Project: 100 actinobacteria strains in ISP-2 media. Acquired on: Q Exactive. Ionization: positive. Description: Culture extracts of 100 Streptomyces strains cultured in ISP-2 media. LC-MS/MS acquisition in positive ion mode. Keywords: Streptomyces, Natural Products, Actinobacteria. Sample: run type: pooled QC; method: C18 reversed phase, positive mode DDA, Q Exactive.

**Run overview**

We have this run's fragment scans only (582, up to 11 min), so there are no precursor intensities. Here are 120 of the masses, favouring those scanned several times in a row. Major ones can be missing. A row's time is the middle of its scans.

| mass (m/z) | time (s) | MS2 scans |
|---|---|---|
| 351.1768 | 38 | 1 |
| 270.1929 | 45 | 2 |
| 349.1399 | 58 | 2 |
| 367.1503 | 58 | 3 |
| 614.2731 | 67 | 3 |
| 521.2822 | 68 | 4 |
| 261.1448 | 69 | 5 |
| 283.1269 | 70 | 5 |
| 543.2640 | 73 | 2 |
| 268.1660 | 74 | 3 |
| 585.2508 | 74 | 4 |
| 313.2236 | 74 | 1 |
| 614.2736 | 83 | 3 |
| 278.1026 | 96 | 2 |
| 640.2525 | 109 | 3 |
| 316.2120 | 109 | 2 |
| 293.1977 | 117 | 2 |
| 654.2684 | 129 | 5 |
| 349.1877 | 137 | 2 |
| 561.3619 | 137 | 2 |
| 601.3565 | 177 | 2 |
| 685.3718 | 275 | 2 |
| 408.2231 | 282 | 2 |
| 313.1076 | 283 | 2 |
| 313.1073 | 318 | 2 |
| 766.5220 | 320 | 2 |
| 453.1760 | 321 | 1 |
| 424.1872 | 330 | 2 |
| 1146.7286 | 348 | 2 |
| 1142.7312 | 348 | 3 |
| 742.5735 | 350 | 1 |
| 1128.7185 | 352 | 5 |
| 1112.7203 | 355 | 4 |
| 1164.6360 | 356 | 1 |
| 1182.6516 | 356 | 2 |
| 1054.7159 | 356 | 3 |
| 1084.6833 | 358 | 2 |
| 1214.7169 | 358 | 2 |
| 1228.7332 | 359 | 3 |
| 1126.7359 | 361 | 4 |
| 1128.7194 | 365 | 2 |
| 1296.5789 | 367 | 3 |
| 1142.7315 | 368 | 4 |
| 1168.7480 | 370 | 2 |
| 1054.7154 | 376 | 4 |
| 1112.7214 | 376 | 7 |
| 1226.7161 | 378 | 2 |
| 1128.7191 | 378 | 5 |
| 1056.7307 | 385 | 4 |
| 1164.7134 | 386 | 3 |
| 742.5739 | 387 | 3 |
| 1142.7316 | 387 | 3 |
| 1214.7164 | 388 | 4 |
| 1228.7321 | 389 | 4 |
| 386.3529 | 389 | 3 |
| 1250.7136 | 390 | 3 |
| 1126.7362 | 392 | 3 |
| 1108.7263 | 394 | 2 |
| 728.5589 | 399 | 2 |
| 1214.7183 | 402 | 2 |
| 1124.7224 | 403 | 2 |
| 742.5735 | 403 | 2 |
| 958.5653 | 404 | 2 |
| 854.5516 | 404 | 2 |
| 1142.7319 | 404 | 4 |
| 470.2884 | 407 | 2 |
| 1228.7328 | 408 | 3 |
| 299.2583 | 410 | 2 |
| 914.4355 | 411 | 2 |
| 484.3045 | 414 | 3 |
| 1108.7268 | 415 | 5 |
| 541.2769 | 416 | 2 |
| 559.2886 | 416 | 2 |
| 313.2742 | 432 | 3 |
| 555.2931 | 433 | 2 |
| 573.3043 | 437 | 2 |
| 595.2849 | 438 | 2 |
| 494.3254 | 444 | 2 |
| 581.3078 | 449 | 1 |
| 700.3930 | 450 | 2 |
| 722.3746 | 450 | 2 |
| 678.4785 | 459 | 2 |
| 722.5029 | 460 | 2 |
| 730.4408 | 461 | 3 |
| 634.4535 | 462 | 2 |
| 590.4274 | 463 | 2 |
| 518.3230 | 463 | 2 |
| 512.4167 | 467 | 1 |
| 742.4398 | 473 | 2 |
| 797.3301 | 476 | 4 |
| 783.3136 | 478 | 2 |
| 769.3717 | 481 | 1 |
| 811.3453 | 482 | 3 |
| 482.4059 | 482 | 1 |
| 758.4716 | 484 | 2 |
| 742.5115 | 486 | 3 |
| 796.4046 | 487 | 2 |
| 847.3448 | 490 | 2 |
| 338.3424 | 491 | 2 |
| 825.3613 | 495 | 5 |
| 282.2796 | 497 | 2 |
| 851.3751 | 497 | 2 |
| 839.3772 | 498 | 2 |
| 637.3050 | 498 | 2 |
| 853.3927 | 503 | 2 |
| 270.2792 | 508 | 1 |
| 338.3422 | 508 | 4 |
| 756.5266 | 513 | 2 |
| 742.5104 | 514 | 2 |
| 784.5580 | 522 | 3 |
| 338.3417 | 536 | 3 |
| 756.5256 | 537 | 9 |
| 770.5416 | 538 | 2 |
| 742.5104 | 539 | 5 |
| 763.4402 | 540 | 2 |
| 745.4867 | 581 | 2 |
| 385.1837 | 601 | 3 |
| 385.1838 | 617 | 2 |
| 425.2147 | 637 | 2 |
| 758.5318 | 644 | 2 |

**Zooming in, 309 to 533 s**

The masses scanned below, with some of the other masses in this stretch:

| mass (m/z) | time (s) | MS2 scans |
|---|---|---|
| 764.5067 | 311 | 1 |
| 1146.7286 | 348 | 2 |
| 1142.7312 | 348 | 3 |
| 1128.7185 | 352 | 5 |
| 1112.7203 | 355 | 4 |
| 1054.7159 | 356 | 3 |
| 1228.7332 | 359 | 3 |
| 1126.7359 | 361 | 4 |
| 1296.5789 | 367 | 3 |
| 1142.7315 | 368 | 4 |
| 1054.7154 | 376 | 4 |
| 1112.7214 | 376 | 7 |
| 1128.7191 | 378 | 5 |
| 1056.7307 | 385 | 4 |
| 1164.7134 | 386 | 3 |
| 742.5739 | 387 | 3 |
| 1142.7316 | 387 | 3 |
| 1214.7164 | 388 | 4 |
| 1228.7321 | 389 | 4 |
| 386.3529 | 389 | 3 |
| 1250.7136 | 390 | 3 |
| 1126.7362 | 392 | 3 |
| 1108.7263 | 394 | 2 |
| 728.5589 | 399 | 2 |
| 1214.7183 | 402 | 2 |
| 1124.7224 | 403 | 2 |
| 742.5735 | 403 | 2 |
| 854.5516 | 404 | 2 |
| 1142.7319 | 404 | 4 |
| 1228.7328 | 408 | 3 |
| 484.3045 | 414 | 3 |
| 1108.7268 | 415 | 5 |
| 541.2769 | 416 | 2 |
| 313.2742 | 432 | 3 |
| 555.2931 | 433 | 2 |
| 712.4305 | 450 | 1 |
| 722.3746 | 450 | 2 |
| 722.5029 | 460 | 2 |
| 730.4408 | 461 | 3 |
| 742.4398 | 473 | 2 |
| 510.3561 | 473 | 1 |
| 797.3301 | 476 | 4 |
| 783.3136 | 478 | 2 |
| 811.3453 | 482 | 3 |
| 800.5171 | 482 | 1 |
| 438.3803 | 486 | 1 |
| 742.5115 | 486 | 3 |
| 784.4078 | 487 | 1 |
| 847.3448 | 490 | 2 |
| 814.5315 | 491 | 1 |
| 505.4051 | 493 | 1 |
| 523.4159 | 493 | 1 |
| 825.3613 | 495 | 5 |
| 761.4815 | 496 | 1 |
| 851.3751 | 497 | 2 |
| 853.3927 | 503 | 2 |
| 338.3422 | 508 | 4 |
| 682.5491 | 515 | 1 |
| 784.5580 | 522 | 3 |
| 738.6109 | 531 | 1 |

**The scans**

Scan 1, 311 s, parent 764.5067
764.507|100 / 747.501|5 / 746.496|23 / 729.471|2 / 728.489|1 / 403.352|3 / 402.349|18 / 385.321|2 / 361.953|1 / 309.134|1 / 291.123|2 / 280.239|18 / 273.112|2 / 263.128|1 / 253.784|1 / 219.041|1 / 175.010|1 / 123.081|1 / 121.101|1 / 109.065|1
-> Losses from the precursor: H2O to 746.496. By mass alone: 123.081 C8H11O+. No confident formula. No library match.

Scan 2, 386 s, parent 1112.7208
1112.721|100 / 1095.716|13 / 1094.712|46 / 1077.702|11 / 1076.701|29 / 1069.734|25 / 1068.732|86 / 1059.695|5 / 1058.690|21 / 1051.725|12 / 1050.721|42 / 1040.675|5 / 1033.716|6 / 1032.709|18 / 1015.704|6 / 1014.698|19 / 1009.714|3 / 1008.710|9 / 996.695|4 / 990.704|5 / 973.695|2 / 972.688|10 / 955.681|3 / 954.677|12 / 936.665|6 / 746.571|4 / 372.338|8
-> Best ion formula, uncertain: C58H102N3O17+. Another ion of the same compound would help confirm this. (p = 0.59).
Annotated peaks:
  372.338 C24H42N3+
  936.665 C49H94NO15+ loss of C9H8N2O2
  996.695 C50H98N3O16+ loss of C8H4O
  1008.710 C55H98N3O13+ loss of C3H4O4
  1032.709 C57H98N3O13+ loss of CH4O4
  1050.721 C57H100N3O14+ loss of CH2O3
  1058.690 C58H96N3O14+ loss of 3 H2O
  1068.732 C57H102N3O15+ loss of CO2
  1076.701 C58H98N3O15+ loss of 2 H2O
  1094.712 C58H100N3O16+ loss of H2O
  1112.721 C58H102N3O17+ (precursor)

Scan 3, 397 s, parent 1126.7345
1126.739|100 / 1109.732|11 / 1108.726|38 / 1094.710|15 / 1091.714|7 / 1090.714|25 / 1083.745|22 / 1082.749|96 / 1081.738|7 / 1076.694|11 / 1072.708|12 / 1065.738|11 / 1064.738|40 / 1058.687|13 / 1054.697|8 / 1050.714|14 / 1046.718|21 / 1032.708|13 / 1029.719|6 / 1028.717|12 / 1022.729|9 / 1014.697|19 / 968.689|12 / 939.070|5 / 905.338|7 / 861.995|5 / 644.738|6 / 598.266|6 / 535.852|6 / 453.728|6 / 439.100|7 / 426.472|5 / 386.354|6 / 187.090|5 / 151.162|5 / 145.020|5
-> Losses from the precursor: H2O to 1108.726, CH4O to 1094.710, 2 H2O to 1090.714. No confident formula. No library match.

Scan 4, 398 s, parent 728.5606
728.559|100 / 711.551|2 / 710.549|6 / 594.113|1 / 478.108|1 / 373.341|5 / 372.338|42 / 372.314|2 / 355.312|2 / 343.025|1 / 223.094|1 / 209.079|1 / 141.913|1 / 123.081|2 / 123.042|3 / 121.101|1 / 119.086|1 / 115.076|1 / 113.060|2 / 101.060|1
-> Losses from the precursor: H2O to 710.549. By mass alone: 113.060 C6H9O2+. No confident formula. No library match.

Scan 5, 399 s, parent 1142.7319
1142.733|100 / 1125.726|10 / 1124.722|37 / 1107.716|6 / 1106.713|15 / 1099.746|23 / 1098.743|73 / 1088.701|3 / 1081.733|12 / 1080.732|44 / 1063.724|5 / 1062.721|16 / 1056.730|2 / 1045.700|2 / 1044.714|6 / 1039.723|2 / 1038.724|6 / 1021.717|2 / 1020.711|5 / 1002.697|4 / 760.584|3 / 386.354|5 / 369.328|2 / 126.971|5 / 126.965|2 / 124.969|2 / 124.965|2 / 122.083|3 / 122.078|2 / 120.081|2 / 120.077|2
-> Tentatively Niphimycin, CNC(=N)NCCCC=CCCCC(C)CC(C)C1OC(=O)C(C)C(O)C=CC(C)C(O)CC(O)C(C)C(O)CCC(C)C(O)CC2(O)OC(CC(OC(=O)CC(=O)O)CC(O)CC(O)C(C)C(O)C=CC=CC1C)CC(O)C2O or a related isomer (C59H103N3O18, [M+H]+). (p = 0.52). Class: Macrolides and analogues.
Annotated peaks:
  386.354 C25H44N3+
  760.584 C44H78N3O7+
  1020.711 C56H98N3O13+ loss of C3H6O5
  1038.724 C56H100N3O14+ loss of C3H4O4
  1062.721 C58H100N3O14+ loss of CH4O4
  1080.732 C58H102N3O15+ loss of CH2O3
  1098.743 C58H104N3O16+ loss of CO2
  1106.713 C59H100N3O16+ loss of 2 H2O
  1124.722 C59H102N3O17+ loss of H2O
  1142.733 C59H104N3O18+ (precursor)
Chance of each structure for C59H103N3O18 [M+H]+:
  Niphimycin, CNC(=N)NCCCC=CCCCC(C)CC(C)C1OC(=O)C(C)C(O)C=CC(C)C(O)CC(O)C(C)C(O)CCC(C)C(O)CC2(O)OC(CC(OC(=O)CC(=O)O)CC(O)CC(O)C(C)C(O)C=CC=CC1C)CC(O)C2O, p=0.25
  Scopafungin, CC(CCCC=CCCCN(C)C(=N)N)CC(C)C1OC(=O)C(C)C(O)C=CC(C)C(O)C(C)C(O)C(C)C(O)CCCC(O)CC2(O)OC(CC(OC(=O)CC(=O)O)CC(O)CC(O)C(C)C(O)C=CC=CC1C)CC(O)C2O, p=0.21
  niphimycin C, CN=C(N)NCCCC=CCCCC(C)CC(C)C1OC(=O)C(C)C(O)C=CC(C)C(O)CC(O)C(C)C(O)CCC(C)C(O)CC2(O)OC(CC(O)CC(OC(=O)CC(=O)O)CC(O)C(C)C(O)C=CC=CC1C)CC(O)C2O, p=0.11
  other, p=0.43

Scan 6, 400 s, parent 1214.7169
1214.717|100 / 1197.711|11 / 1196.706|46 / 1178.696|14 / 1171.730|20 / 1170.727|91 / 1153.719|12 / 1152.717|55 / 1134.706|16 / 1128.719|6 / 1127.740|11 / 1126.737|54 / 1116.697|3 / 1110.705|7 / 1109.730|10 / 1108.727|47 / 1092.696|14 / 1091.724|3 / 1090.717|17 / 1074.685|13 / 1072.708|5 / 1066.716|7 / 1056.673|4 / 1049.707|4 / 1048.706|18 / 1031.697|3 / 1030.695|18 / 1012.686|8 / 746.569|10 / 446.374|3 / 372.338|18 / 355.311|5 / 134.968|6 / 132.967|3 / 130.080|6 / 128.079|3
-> Tentatively Malonylniphimycin, CNC(=N)NCCCC=CCCCC(C)CC(C)C1OC(=O)C(C)C(O)C=CC(C)C(O)CC(O)C(C)C(O)CCC(C)C(O)CC2(O)OC(CC(OC(=O)CC(=O)O)CC(O)CC(O)CC(O)C=CC=CC1C)CC(OC(=O)CC(=O)O)C2O or a related isomer (C61H103N3O21, [M+H]+). (p = 0.52). Class: Carboxylic acids and derivatives.
Annotated peaks:
  355.311 C24H39N2+
  372.338 C24H42N3+
  746.569 C43H76N3O7+
  1012.686 C57H94N3O12+
  1030.695 C57H96N3O13+ loss of C4H8O8
  1048.706 C57H98N3O14+ loss of C4H6O7
  1066.716 C57H100N3O15+ loss of C4H4O6
  1072.708 C59H98N3O14+ loss of C2H6O7
  1074.685 C58H96N3O15+ loss of C3H8O6
  1090.717 C59H100N3O15+ loss of C2H4O6
  1092.696 C58H98N3O16+ loss of C3H6O5
  1108.727 C59H102N3O16+ loss of C2H2O5
  1110.705 C58H100N3O17+ loss of C3H4O4
  1126.737 C59H104N3O17+ loss of C2O4
  1128.719 C58H102N3O18+ loss of C3H2O3
  1134.706 C60H100N3O17+ loss of CH4O4
  1152.717 C60H102N3O18+ loss of CH2O3
  1170.727 C60H104N3O19+ loss of CO2
  1178.696 C61H100N3O19+ loss of 2 H2O
  1196.706 C61H102N3O20+ loss of H2O
  1214.717 C61H104N3O21+ (precursor)
Chance of each structure for C61H103N3O21 [M+H]+:
  Malonylniphimycin, CNC(=N)NCCCC=CCCCC(C)CC(C)C1OC(=O)C(C)C(O)C=CC(C)C(O)CC(O)C(C)C(O)CCC(C)C(O)CC2(O)OC(CC(OC(=O)CC(=O)O)CC(O)CC(O)CC(O)C=CC=CC1C)CC(OC(=O)CC(=O)O)C2O, p=0.18
  other, p=0.82

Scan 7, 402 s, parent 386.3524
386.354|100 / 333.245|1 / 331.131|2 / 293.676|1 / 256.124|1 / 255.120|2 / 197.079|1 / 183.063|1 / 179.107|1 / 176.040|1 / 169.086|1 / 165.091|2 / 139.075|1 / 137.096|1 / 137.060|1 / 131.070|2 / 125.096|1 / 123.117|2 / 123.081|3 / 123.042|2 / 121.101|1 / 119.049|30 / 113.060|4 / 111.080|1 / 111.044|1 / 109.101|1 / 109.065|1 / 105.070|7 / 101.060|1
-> By mass alone: 165.091 C10H13O2+, 131.070 C6H11O3+, 123.117 C9H15+, 123.081 C8H11O+, 113.060 C6H9O2+, 105.070 C8H9+. No confident formula. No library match.

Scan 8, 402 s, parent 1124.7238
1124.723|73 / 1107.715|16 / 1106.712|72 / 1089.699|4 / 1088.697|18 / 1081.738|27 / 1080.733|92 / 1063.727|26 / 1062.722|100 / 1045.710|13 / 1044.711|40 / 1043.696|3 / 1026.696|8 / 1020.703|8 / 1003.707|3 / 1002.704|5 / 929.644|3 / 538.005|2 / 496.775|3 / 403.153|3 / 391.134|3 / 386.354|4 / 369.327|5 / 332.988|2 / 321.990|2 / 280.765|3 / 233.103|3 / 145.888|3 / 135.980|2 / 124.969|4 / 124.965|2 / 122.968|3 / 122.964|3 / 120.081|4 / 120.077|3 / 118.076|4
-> Elutes with scan 5, and together they fit one molecule, C59H103N3O18, as [M+H]+ there and [M+H-H2O]+ here. The ion is then C59H102N3O17+.
Annotated peaks:
  120.081 C8H10N+
  369.327 C25H41N2+
  1020.703 C57H98NO14+ loss of C2H4N2O3
  1044.711 C58H98N3O13+ loss of CH4O4
  1062.722 C58H100N3O14+ loss of CH2O3
  1080.733 C58H102N3O15+ loss of CO2
  1106.712 C59H100N3O16+ loss of H2O
  1124.723 C59H102N3O17+ (precursor)

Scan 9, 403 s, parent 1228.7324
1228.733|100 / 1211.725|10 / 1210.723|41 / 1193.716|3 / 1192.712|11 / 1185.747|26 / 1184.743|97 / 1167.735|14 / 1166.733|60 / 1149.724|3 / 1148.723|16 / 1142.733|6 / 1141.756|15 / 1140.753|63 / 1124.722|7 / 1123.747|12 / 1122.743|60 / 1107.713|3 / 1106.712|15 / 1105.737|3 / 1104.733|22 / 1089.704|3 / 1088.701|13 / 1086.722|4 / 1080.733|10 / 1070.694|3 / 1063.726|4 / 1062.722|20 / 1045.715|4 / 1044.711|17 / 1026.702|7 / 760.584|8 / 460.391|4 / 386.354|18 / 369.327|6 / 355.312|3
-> Ion C62H106N3O21+, likely [M+H]+ of C62H105N3O21; structure open. (p = 0.90). Class: Carboxylic acids and derivatives.
Annotated peaks:
  369.327 C25H41N2+
  386.354 C25H44N3+
  460.391 C28H50N3O2+
  760.584 C44H78N3O7+
  1026.702 C58H96N3O12+
  1044.711 C58H98N3O13+ loss of C4H8O8
  1062.722 C58H100N3O14+ loss of C4H6O7
  1080.733 C58H102N3O15+ loss of C4H4O6
  1086.722 C60H100N3O14+ loss of C2H6O7
  1088.701 C59H98N3O15+ loss of C3H8O6
  1104.733 C60H102N3O15+ loss of C2H4O6
  1106.712 C59H100N3O16+ loss of C3H6O5
  1122.743 C60H104N3O16+ loss of C2H2O5
  1124.722 C59H102N3O17+ loss of C3H4O4
  1140.753 C60H106N3O17+ loss of C2O4
  1142.733 C59H104N3O18+ loss of C3H2O3
  1148.723 C61H102N3O17+ loss of CH4O4
  1166.733 C61H104N3O18+ loss of CH2O3
  1184.743 C61H106N3O19+ loss of CO2
  1192.712 C62H102N3O19+ loss of 2 H2O
  1210.723 C62H104N3O20+ loss of H2O
  1228.733 C62H106N3O21+ (precursor)
Chance of each structure for C62H105N3O21 [M+H]+:
  19-O-malonylniphimycin, CNC(=N)NCCCC=CCCCC(C)CC(C)C1OC(=O)C(C)C(O)C=CC(C)C(O)CC(O)C(C)C(O)CCC(C)C(O)CC2(O)OC(CC(OC(=O)CC(=O)O)CC(O)CC(O)C(C)C(O)C=CC=CC1C)CC(OC(=O)CC(=O)O)C2O, p=0.16
  Niphimycin D, CN=C(N)NCCCC=CCCCC(C)CC(C)C1OC(=O)C(C)C(O)C=CC(C)C(O)CC(O)C(C)C(O)CCC(C)C(O)CC2(O)OC(CC(O)CC(OC(=O)CC(=O)O)CC(O)C(C)C(O)C=CC=CC1C)CC(OC(=O)CC(=O)O)C2O, p=0.09
  Niphimycin E, CNC(=N)NCCCC=CCCCC(C)CC(C)C1OC(=O)C(C)C(O)C=CC(C)C(O)CC(O)C(C)C(O)CCC(C)C(OC(=O)CC(=O)O)CC2(O)OC(CC(OC(=O)CC(=O)O)CC(O)CC(O)C(C)C(O)C=CC=CC1C)CC(O)C2O, p=0.04
  CNC(=N)NCCCC=CCCCC(C)CC(C)C1OC(=O)C(C)C(O)C=CC(C)C(O)CC(O)C(C)C(O)CCC(C)C(O)CC2(O)OC(CC(OC(=O)CC(=O)O)CC(O)CC(O)C(C)C(O)C=CC=CC1C)CC(O)C2OC(=O)CC(=O)O, p=0.03
  other, p=0.68

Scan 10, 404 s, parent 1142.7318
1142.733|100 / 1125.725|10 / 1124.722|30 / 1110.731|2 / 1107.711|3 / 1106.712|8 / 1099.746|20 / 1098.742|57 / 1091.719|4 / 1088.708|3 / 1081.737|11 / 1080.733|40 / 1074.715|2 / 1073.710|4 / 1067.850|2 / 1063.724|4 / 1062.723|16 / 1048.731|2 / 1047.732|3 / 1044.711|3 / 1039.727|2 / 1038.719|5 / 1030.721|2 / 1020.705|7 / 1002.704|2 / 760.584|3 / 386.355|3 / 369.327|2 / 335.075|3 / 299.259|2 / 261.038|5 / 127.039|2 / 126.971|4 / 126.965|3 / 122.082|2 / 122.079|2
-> Tentatively Niphimycin, CNC(=N)NCCCC=CCCCC(C)CC(C)C1OC(=O)C(C)C(O)C=CC(C)C(O)CC(O)C(C)C(O)CCC(C)C(O)CC2(O)OC(CC(OC(=O)CC(=O)O)CC(O)CC(O)C(C)C(O)C=CC=CC1C)CC(O)C2O or a related isomer (C59H103N3O18, [M+H]+). (p = 0.52). Class: Macrolides and analogues.
Annotated peaks:
  760.584 C44H78N3O7+
  1020.705 C53H100N2O16+•
  1044.711 C58H98N3O13+
  1062.723 C58H100N3O14+ loss of CH4O4
  1073.710 C56H101N2O17+ loss of C3H3NO
  1080.733 C58H102N3O15+ loss of CH2O3
  1088.708 C57H102NO18+ loss of C2H2N2
  1098.742 C58H104N3O16+ loss of CO2
  1106.712 C59H100N3O16+ loss of 2 H2O
  1124.722 C59H102N3O17+ loss of H2O
  1142.733 C59H104N3O18+ (precursor)
Chance of each structure for C59H103N3O18 [M+H]+:
  Niphimycin, CNC(=N)NCCCC=CCCCC(C)CC(C)C1OC(=O)C(C)C(O)C=CC(C)C(O)CC(O)C(C)C(O)CCC(C)C(O)CC2(O)OC(CC(OC(=O)CC(=O)O)CC(O)CC(O)C(C)C(O)C=CC=CC1C)CC(O)C2O, p=0.25
  Scopafungin, CC(CCCC=CCCCN(C)C(=N)N)CC(C)C1OC(=O)C(C)C(O)C=CC(C)C(O)C(C)C(O)C(C)C(O)CCCC(O)CC2(O)OC(CC(OC(=O)CC(=O)O)CC(O)CC(O)C(C)C(O)C=CC=CC1C)CC(O)C2O, p=0.21
  niphimycin C, CN=C(N)NCCCC=CCCCC(C)CC(C)C1OC(=O)C(C)C(O)C=CC(C)C(O)CC(O)C(C)C(O)CCC(C)C(O)CC2(O)OC(CC(O)CC(OC(=O)CC(=O)O)CC(O)C(C)C(O)C=CC=CC1C)CC(O)C2O, p=0.11
  other, p=0.43

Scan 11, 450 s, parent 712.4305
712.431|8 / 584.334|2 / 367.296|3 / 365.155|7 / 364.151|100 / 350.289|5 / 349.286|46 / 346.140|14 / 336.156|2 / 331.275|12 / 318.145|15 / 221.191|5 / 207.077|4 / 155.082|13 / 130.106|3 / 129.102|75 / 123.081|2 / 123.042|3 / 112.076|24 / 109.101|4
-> By mass alone: 155.082 C7H11N2O2+, 129.102 C6H13N2O+, 112.076 C6H10NO+. No confident formula. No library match.

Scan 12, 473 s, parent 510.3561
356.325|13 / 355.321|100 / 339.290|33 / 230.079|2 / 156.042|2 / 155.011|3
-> Ion formula C25H53NO7P+; adduct and structure open. (p = 0.91). Class: Glycerophospholipids.
Annotated peaks:
  339.290 C21H39O3+
  355.321 C22H43O3+ loss of C3H10NO4P

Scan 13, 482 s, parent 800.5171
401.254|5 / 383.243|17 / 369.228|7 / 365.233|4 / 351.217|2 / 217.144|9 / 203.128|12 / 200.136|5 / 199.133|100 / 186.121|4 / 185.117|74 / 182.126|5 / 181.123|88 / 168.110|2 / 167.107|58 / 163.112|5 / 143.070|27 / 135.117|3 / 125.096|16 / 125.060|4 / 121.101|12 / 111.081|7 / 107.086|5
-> Ion C42H74NO13+, likely [M+NH4]+ of C42H70O13; structure open. (p = 0.95). Class: Carboxylic acids and derivatives.
Annotated peaks:
  107.086 C8H11+
  111.081 C7H11O+
  121.101 C9H13+
  125.060 C7H9O2+
  125.096 C8H13O+
  143.070 C7H11O3+
  163.112 C11H15O+
  167.107 C10H15O2+
  181.123 C11H17O2+
  185.117 C10H17O3+
  199.133 C11H19O3+
  203.128 C10H19O4+
  217.144 C11H21O4+
  365.233 C21H33O5+
  369.228 C20H33O6+
  383.243 C21H35O6+
  401.254 C21H37O7+
Chance of each structure for C42H70O13 [M+NH4]+:
  CCC(O)CC1CCC(C(C)C(=O)OC(C)CC2CCC(C(C)C(=O)OC(CC)CC3CCC(C(C)C(=O)OC(C)CC4CCC(C(C)C(=O)O)O4)O3)O2)O1, p=0.15
  CCC(O)CC1CCC(C(C)C(=O)OC(CC)CC2CCC(C(C)C(=O)OC(C)CC3CCC(C(C)C(=O)OC(C)CC4CCC(C(C)C(=O)O)O4)O3)O2)O1, p=0.10
  other, p=0.75

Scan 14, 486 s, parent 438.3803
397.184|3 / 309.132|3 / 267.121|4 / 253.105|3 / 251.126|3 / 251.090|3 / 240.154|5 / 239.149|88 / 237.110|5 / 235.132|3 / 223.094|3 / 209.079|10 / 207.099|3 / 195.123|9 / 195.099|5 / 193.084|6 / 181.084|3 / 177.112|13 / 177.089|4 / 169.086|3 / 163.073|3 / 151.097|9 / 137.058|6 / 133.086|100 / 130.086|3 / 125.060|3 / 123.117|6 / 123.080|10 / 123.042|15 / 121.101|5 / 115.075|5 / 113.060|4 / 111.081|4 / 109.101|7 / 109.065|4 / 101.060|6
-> Ion C23H52NO6+, likely [M+NH4]+ of C23H48O6; structure open. (p = 0.88). Class: Organooxygen compounds.
Annotated peaks:
  101.060 C5H9O2+
  109.065 C7H9O+
  109.101 C8H13+
  113.060 C6H9O2+
  115.075 C6H11O2+
  121.101 C9H13+
  123.080 C8H11O+
  123.117 C9H15+
  151.097 C6H15O4+
  195.123 C8H19O5+
  239.149 C10H23O6+ loss of C13H29N
Chance of each structure for C23H48O6 [M+NH4]+:
  2-[2-[2-[2-(2-tridecoxyethoxy)ethoxy]ethoxy]ethoxy]ethanol, CCCCCCCCCCCCCOCCOCCOCCOCCOCCO, p=0.13
  CCCCCCCCCCCC(C)OCCOCCOCCOCCOCCO (in silico), p=0.12
  other, p=0.75

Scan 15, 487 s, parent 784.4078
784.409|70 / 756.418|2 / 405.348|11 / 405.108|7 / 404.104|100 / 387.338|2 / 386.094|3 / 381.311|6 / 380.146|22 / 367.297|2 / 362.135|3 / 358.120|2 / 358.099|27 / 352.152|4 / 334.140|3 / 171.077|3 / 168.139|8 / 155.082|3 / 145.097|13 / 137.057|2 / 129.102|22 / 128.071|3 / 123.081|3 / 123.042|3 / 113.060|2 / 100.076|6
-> By mass alone: 168.139 C10H18NO+, 145.097 C6H13N2O2+, 129.102 C6H13N2O+, 100.076 C5H10NO+. No confident formula. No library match.

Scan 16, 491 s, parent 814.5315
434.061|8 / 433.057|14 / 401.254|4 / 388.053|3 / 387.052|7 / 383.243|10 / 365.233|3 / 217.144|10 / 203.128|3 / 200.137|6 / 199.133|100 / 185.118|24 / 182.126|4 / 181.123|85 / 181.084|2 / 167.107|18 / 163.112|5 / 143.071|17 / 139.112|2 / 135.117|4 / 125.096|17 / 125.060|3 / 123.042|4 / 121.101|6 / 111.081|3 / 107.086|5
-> Ion formula C43H76NO13+; adduct and structure open. (p = 0.99). Class: Carboxylic acids and derivatives.
Annotated peaks:
  107.086 C8H11+
  121.101 C9H13+
  125.096 C8H13O+
  143.071 C7H11O3+
  163.112 C11H15O+
  167.107 C10H15O2+
  181.123 C11H17O2+
  185.118 C10H17O3+
  199.133 C11H19O3+
  217.144 C11H21O4+
  383.243 C21H35O6+

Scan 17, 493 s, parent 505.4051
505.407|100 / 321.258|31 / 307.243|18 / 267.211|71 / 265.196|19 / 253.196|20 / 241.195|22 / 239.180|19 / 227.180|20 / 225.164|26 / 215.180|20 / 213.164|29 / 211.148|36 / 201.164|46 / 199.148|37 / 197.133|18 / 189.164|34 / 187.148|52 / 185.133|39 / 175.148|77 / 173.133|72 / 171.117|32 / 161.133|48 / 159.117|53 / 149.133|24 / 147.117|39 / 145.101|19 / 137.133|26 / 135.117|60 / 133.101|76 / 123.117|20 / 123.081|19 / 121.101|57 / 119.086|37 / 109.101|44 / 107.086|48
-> Ion formula C35H53O2+; adduct and structure open. Another ion of the same compound would help confirm this. (p = 0.95).
Annotated peaks:
  107.086 C8H11+
  109.101 C8H13+
  119.086 C9H11+
  121.101 C9H13+
  123.081 C8H11O+
  123.117 C9H15+
  133.101 C10H13+
  135.117 C10H15+
  137.133 C10H17+
  145.101 C11H13+
  147.117 C11H15+
  149.133 C11H17+
  159.117 C12H15+
  161.133 C12H17+
  171.117 C13H15+
  173.133 C13H17+
  175.148 C13H19+
  185.133 C14H17+
  187.148 C14H19+
  189.164 C14H21+
  197.133 C15H17+
  199.148 C15H19+
  201.164 C15H21+
  211.148 C16H19+
  213.164 C16H21+
  215.180 C16H23+
  225.164 C17H21+
  227.180 C17H23+
  239.180 C18H23+
  241.195 C18H25+
  253.196 C19H25+
  265.196 C20H25+
  267.211 C20H27+
  307.243 C23H31+ loss of C12H22O2
  321.258 C24H33+ loss of C11H20O2
  505.407 C35H53O2+ (precursor)

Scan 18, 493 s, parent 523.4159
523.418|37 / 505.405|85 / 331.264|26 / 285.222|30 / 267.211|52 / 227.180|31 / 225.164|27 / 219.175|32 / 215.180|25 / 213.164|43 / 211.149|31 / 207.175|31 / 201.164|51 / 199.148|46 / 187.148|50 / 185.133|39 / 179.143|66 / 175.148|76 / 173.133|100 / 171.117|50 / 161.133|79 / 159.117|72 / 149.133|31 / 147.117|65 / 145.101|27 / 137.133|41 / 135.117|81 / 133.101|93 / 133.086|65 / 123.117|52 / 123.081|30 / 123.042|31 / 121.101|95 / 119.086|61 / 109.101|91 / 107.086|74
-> Ion formula C35H55O3+; adduct and structure open. (p = 0.98).
Annotated peaks:
  107.086 C8H11+
  109.101 C8H13+
  119.086 C9H11+
  121.101 C9H13+
  123.081 C8H11O+
  123.117 C9H15+
  133.101 C10H13+
  135.117 C10H15+
  137.133 C10H17+
  145.101 C11H13+
  147.117 C11H15+
  149.133 C11H17+
  159.117 C12H15+
  161.133 C12H17+
  171.117 C13H15+
  173.133 C13H17+
  175.148 C13H19+
  179.143 C12H19O+
  185.133 C14H17+
  187.148 C14H19+
  199.148 C15H19+
  201.164 C15H21+
  207.175 C14H23O+
  211.149 C16H19+
  213.164 C16H21+
  215.180 C16H23+
  219.175 C15H23O+
  225.164 C17H21+
  227.180 C17H23+
  267.211 C20H27+
  285.222 C20H29O+
  331.264 C22H35O2+ loss of C13H20O
  505.405 C35H53O2+ loss of H2O
  523.418 C35H55O3+ (precursor)

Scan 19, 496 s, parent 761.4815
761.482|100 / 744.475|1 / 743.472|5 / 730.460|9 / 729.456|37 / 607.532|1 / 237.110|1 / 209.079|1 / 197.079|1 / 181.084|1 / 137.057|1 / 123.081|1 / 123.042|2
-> Ion C41H70NaO11+, likely [M+Na]+ of C41H70O11; structure open. (p = 0.97).
Annotated peaks:
  123.042 C5H8NaO2+
  729.456 C40H66NaO10+ loss of CH4O
  743.472 C41H68NaO10+ loss of H2O
  761.482 C41H70NaO11+ (precursor)
Chance of each structure for C41H70O11 [M+Na]+:
  COC1CC(CC2CCC(C)C(C(C)C(=O)O)O2)OC2(OC(C)(C3CCC(C)(C4OC(C5OC(CO)(OC)C(C)CC5C)CC4C)O3)CC2C)C1C, p=0.06
  COC1CC(CC(O)CCC(C)C=C(C)C(=O)O)OC2(OC(C)(C3CCC(C)(C4OC(C5OC(OC)(OC)C(C)CC5C)CC4C)O3)CC2C)C1C, p=0.04
  COC(=O)C(C)C1OC(CC2CC(OC)C(C)C3(O2)OC(C)(C2CCC(C)(C4OC(C5OC(O)(CO)C(C)CC5C)CC4C)O2)CC3C)CCC1C (in silico), p=0.03
  other, p=0.87

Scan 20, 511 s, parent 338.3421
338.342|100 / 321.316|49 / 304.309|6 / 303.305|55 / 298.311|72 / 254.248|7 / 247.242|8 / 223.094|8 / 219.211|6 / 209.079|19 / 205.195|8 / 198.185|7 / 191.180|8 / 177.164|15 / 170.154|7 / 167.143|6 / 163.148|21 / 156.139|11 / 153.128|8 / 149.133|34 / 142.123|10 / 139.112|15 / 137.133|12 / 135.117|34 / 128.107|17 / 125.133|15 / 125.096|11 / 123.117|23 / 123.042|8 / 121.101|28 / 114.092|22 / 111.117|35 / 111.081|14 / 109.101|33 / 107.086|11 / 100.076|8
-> Ion formula C22H44NO+; adduct and structure open. (p = 1.00).
Annotated peaks:
  100.076 C5H10NO+
  107.086 C8H11+
  109.101 C8H13+
  111.081 C7H11O+
  111.117 C8H15+
  114.092 C6H12NO+
  121.101 C9H13+
  123.117 C9H15+
  125.096 C8H13O+
  125.133 C9H17+
  128.107 C7H14NO+
  135.117 C10H15+
  137.133 C10H17+
  139.112 C9H15O+ loss of C13H29N
  142.123 C8H16NO+ loss of C14H28
  149.133 C11H17+
  153.128 C10H17O+ loss of C12H27N
  156.139 C9H18NO+ loss of C13H26
  163.148 C12H19+
  167.143 C11H19O+ loss of C11H25N
  170.154 C10H20NO+ loss of C12H24
  177.164 C13H21+
  198.185 C12H24NO+ loss of C10H20
  254.248 C16H32NO+ loss of C6H12
  298.311 C19H40NO+ loss of C3H4
  303.305 C22H39+ loss of H2O + NH3
  321.316 C22H41O+ loss of NH3
  338.342 C22H44NO+ (precursor)

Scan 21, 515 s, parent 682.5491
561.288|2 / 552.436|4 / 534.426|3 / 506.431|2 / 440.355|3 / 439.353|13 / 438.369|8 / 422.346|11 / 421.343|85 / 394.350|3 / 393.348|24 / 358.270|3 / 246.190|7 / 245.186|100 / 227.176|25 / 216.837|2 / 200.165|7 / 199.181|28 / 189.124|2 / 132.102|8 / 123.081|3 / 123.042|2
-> Ion C37H72N5O6+, likely [M+NH4]+ of C37H68N4O6; structure open. (p = 0.90).
Annotated peaks:
  132.102 C6H14NO2+
  199.181 C11H23N2O+
  200.165 C11H22NO2+
  227.176 C12H23N2O2+
  245.186 C12H25N2O3+
  393.348 C24H45N2O2+
  421.343 C25H45N2O3+
  438.369 C25H48N3O3+
  439.353 C25H47N2O4+

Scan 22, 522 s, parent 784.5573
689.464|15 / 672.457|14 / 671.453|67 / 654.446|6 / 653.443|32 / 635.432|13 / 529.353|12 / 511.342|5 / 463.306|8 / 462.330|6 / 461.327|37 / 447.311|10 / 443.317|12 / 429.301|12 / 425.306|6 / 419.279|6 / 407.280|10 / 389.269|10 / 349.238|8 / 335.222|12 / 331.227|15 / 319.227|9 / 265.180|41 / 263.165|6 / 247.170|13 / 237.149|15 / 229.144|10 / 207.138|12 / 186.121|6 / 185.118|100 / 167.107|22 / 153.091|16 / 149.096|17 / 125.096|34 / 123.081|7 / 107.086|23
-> Ion C43H78NO11+, likely [M+NH4]+ of C43H74O11; structure open. (p = 0.92).
Annotated peaks:
  107.086 C8H11+
  123.081 C8H11O+
  125.096 C8H13O+
  149.096 C10H13O+
  153.091 C9H13O2+
  167.107 C10H15O2+
  185.118 C10H17O3+
  207.138 C13H19O2+
  229.144 C12H21O4+
  237.149 C14H21O3+
  247.170 C16H23O2+
  263.165 C16H23O3+
  265.180 C16H25O3+
  319.227 C20H31O3+
  331.227 C21H31O3+
  335.222 C20H31O4+
  349.238 C21H33O4+
  389.269 C24H37O4+
  407.280 C24H39O5+
  419.279 C25H39O5+
  425.306 C28H41O3+
  429.301 C27H41O4+
  447.311 C27H43O5+
  461.327 C28H45O5+
  463.306 C27H43O6+
  653.443 C40H61O7+
  671.453 C40H63O8+
  689.464 C40H65O9+

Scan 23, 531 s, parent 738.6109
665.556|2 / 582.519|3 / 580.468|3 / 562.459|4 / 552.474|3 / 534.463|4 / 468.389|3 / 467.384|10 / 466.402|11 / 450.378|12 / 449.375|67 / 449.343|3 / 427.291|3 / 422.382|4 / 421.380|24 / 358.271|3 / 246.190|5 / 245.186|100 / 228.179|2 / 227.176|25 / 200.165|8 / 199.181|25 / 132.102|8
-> By mass alone: 132.102 C6H14NO2+. No confident formula. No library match.

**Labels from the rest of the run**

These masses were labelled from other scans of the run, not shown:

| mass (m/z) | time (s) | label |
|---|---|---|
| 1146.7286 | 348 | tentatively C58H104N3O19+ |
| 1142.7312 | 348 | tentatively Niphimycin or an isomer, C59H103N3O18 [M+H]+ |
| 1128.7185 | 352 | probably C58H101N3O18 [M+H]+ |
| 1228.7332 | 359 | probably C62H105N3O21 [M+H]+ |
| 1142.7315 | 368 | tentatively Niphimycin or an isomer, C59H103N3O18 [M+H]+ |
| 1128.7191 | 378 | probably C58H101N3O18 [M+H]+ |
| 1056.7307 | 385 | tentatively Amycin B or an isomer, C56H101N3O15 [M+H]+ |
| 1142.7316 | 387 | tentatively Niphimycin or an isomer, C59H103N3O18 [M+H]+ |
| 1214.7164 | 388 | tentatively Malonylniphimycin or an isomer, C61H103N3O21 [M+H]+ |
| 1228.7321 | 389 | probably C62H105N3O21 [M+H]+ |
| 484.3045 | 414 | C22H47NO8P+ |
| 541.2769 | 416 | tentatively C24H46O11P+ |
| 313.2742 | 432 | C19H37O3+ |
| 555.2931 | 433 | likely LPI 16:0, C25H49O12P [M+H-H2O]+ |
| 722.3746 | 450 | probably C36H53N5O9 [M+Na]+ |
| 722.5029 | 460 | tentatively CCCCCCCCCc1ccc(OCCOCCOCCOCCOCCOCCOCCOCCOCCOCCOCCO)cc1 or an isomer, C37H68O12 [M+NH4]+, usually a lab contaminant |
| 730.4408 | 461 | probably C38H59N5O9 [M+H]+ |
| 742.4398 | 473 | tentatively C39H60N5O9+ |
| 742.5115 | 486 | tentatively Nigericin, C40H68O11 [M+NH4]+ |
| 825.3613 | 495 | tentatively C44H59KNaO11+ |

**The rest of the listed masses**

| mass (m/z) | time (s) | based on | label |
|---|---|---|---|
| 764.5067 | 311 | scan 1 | not assigned |
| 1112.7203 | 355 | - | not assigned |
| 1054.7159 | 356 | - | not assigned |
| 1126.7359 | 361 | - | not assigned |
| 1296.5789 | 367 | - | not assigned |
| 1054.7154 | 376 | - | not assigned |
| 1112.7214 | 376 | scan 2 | tentatively C58H102N3O17+ |
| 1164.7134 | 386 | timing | probably [M+Na]+ of the molecule that gives 1142.7316 (tentatively Niphimycin or an isomer) |
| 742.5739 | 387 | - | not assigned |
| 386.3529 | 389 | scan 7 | not assigned |
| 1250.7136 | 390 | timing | probably [M+Na]+ of the molecule that gives 1228.7321 (C62H105N3O21) |
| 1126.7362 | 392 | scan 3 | not assigned |
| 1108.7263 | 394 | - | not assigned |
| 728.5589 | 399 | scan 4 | not assigned |
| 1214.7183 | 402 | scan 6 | tentatively Malonylniphimycin or an isomer, C61H103N3O21 [M+H]+ |
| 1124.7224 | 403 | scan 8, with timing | probably [M+H-H2O]+ of the molecule that gives 1142.7319 (tentatively Niphimycin or an isomer) |
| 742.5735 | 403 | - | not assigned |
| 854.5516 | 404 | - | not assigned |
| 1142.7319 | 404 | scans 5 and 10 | tentatively Niphimycin or an isomer, C59H103N3O18 [M+H]+ |
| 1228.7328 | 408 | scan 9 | probably C62H105N3O21 [M+H]+ |
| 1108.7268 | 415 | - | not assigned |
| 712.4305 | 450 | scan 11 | not assigned |
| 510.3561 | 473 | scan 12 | C25H53NO7P+ |
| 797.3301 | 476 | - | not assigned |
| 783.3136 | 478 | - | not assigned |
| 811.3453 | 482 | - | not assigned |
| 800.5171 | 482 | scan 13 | probably C42H70O13 [M+NH4]+ |
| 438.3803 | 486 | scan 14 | probably C23H48O6 [M+NH4]+ |
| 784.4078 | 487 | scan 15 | not assigned |
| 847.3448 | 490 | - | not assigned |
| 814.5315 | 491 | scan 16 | C43H76NO13+ |
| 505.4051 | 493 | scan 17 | probably C35H53O2+ |
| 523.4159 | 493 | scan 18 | C35H55O3+ |
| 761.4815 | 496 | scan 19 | probably C41H70O11 [M+Na]+ |
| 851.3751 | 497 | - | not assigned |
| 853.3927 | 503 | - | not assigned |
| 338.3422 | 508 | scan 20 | C22H44NO+ |
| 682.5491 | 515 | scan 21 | probably C37H68N4O6 [M+NH4]+ |
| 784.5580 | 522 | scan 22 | probably C43H74O11 [M+NH4]+ |
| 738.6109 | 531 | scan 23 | not assigned |

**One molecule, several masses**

- At 387 s, 2 masses probably come from one molecule, tentatively Niphimycin or an isomer (C59H103N3O18): 1142.7316 [M+H]+ and 1164.7134 [M+Na]+.
- At 389 s, 2 masses probably come from one molecule, C62H105N3O21: 1228.7321 [M+H]+ and 1250.7136 [M+Na]+.
- At 404 s, 2 masses probably come from one molecule, tentatively Niphimycin or an isomer (C59H103N3O18): 1142.7319 [M+H]+ and 1124.7224 [M+H-H2O]+.